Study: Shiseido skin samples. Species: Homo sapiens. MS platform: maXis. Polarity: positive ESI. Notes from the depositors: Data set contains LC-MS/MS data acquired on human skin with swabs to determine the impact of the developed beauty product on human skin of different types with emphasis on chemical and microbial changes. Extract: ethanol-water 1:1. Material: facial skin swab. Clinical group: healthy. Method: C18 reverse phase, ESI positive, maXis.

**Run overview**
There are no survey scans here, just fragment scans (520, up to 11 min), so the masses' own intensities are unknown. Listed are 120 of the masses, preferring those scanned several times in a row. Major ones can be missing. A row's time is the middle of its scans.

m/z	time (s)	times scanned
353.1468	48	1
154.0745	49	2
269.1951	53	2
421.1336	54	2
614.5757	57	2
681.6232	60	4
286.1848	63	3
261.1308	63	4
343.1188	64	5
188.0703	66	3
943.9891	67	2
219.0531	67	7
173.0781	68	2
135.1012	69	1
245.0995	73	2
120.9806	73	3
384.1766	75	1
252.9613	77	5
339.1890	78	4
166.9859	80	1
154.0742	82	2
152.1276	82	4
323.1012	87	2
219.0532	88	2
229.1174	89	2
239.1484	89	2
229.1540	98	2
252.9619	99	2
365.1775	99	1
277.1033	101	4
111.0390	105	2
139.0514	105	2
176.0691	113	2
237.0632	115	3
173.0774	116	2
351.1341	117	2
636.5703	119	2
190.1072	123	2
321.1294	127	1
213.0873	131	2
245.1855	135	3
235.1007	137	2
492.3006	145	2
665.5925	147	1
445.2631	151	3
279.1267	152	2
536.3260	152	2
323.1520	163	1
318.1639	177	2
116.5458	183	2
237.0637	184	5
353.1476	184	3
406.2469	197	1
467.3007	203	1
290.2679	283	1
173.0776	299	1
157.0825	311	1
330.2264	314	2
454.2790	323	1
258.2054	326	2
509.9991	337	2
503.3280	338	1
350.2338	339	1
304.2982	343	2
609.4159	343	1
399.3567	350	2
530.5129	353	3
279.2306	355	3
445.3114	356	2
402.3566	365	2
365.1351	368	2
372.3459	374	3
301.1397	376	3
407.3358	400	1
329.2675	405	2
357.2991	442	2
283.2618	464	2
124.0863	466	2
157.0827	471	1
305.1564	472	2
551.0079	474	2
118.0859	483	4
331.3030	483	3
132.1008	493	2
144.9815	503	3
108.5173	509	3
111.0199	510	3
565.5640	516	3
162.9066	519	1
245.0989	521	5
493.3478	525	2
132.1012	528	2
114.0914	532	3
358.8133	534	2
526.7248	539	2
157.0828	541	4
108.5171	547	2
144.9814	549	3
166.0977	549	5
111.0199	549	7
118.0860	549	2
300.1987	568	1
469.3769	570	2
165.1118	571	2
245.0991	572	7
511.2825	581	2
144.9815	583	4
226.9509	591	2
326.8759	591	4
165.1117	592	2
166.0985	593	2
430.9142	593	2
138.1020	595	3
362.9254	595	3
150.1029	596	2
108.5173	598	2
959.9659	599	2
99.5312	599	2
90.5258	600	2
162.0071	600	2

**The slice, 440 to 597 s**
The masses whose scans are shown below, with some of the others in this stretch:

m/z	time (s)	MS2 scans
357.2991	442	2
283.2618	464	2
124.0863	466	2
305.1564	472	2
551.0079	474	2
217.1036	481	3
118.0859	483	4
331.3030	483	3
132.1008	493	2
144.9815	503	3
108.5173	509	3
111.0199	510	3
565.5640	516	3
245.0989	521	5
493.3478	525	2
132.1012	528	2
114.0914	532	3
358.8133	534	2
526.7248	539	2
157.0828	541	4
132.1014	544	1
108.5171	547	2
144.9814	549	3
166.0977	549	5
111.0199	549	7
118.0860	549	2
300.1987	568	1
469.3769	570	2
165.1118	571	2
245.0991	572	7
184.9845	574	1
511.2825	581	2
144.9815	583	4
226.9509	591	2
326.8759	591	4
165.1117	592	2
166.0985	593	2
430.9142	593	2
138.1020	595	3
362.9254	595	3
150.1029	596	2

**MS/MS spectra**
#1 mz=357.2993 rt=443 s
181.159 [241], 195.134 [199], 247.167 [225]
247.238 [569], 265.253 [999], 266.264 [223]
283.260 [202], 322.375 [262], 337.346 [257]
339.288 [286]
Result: Ion C21H41O4+, likely [M+H]+ of C21H40O4; structure open. Much of the strong signal is not assigned to this ion.

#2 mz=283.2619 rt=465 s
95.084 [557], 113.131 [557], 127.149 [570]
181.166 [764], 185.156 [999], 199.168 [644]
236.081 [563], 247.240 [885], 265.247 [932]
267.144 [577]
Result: Composition C18H35O2+; not identified further.

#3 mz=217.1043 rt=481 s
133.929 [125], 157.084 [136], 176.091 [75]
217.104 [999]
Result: [M+H]+ of C6H12N6O3, probably OCNc1nc(NCO)nc(NCO)n1. Estimated probability 0.77.
Ranked candidates for C6H12N6O3 [M+H]+: OCNc1nc(NCO)nc(NCO)n1: 0.77 | not listed: 0.23

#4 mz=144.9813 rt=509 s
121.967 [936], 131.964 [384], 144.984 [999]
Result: Probably not a sample metabolite as such: iron adduct ion, FeC3H7NO2+. A better scan would help confirm this. Estimated probability 0.92.

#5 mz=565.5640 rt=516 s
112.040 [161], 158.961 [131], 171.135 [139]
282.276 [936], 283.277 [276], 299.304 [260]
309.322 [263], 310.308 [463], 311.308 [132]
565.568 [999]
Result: Composition C36H73N2O2+; not identified further. A better scan would help confirm this.

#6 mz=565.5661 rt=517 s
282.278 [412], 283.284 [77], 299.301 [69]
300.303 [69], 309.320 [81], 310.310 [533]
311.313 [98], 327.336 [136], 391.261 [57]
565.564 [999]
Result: Likely N-[2-(hexadecanoylamino)ethyl]octadecanamide, CCCCCCCCCCCCCCCCCC(=O)NCCNC(=O)CCCCCCCCCCCCCCC or a close isomer (C36H72N2O2, [M+H]+). Estimated probability 0.75. Class: Fatty Acyls.
Peak formulas, by exact mass: 282.278 C18H36NO+ | 310.310 C20H40NO+ | 327.336 C20H43N2O+ | 565.564 precursor

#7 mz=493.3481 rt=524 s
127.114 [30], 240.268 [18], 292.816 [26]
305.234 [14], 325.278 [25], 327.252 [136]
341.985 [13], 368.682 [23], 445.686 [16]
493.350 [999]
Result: Best ion formula, uncertain: C27H50NaO6+.
Peak formulas, by exact mass: 127.114 C8H15O+ | 305.234 C16H33O5+ | 493.350 precursor

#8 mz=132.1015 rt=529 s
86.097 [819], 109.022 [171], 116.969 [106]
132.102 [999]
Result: Ion C6H14NO2+, likely [M+H]+ of C6H13NO2; structure open. Estimated probability 0.93.
Ranked candidates for C6H13NO2 [M+H]+: Isoleucine, CCC(C)C(N)C(=O)O: 0.30 | Leucine, CC(C)CC(N)C(=O)O: 0.04 | not listed: 0.66
Peak formulas, by exact mass: 86.097 C5H12N+ (loss of CH2O2) | 132.102 precursor

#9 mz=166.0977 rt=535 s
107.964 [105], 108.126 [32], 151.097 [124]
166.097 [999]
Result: Best ion formula, uncertain: C8H12N3O+. A better scan would help confirm this.

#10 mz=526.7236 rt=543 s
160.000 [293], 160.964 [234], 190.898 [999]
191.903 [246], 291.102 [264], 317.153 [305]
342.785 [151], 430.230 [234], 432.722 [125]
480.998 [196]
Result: Reads as inorganic or metal-containing ion. A better scan would help confirm this. Estimated probability 0.75.

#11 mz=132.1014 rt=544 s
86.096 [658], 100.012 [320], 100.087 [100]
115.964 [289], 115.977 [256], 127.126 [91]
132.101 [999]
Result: Ion C6H14NO2+, likely [M+H]+ of C6H13NO2; structure open.

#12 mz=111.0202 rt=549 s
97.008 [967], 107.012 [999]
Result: Best ion formula, uncertain: C2H8O3P+. A better scan would help confirm this.

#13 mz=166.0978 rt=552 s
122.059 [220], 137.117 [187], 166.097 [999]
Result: Ion C8H12N3O+, likely [M+H]+ of C8H11N3O; structure open. A better scan would help confirm this. Estimated probability 0.78.
Peak formulas, by exact mass: 122.059 C7H8NO+ (loss of CH4N2) | 166.097 precursor

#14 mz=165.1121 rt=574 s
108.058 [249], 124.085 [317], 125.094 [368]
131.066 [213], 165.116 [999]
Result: Best ion formula, uncertain: C8H13N4+. A better scan would help confirm this.

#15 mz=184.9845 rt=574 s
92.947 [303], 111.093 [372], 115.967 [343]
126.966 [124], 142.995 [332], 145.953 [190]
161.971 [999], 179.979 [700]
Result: Reads as inorganic or metal-containing ion. A better scan would help confirm this. Estimated probability 0.73.

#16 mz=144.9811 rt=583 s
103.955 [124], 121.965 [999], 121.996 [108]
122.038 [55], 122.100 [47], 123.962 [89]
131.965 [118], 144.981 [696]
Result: Reads as inorganic or metal-containing ion. Estimated probability 0.80.

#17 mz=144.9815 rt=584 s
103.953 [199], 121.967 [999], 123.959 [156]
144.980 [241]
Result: Reads as inorganic or metal-containing ion. Estimated probability 0.80.

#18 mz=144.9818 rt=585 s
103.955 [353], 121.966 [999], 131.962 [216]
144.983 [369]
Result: Reads as inorganic or metal-containing ion. Estimated probability 0.80.

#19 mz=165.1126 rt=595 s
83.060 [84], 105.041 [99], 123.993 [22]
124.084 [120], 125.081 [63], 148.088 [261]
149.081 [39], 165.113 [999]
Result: Composition C8H13N4+; not identified further. Estimated probability 1.00.
Peak formulas, by exact mass: 83.060 C4H7N2+ (loss of C4H6N2) | 125.081 C5H9N4+ (loss of C3H4) | 148.088 C8H10N3+ (loss of NH3) | 149.081 C7H9N4+ (loss of CH4) | 165.113 precursor

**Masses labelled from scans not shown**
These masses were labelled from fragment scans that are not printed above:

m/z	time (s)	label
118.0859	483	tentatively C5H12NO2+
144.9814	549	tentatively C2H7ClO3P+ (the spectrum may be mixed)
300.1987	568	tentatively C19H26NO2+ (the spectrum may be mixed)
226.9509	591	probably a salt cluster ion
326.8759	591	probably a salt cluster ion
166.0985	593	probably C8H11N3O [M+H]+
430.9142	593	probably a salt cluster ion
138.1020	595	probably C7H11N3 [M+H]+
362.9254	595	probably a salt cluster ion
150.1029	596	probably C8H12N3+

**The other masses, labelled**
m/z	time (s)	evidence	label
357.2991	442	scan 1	probably C21H40O4 [M+H]+ (the spectrum may be mixed)
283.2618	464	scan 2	probably C18H35O2+
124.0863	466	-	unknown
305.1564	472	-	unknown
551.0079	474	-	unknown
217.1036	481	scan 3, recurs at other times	likely OCNc1nc(NCO)nc(NCO)n1, C6H12N6O3 [M+H]+, usually a lab contaminant (perhaps background, or a peak's tail)
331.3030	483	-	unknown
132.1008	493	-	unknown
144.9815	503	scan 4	probably an iron adduct ion
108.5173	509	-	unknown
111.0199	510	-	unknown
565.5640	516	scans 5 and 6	likely N-[2-(hexadecanoylamino)ethyl]octadecanamide or an isomer, C36H72N2O2 [M+H]+, usually a lab contaminant
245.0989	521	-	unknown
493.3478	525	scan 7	tentatively C27H50NaO6+
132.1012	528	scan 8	probably C6H13NO2 [M+H]+
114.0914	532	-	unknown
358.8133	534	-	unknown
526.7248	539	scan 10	probably an inorganic or metal-containing ion
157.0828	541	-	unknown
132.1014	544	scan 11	probably C6H13NO2 [M+H]+
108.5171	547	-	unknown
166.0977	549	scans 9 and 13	probably C8H11N3O [M+H]+
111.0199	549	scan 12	tentatively C2H8O3P+
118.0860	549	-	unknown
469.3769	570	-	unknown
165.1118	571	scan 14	tentatively C8H13N4+
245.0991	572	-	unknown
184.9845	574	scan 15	probably an inorganic or metal-containing ion
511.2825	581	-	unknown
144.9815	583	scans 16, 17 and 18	probably an inorganic or metal-containing ion
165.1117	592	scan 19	C8H13N4+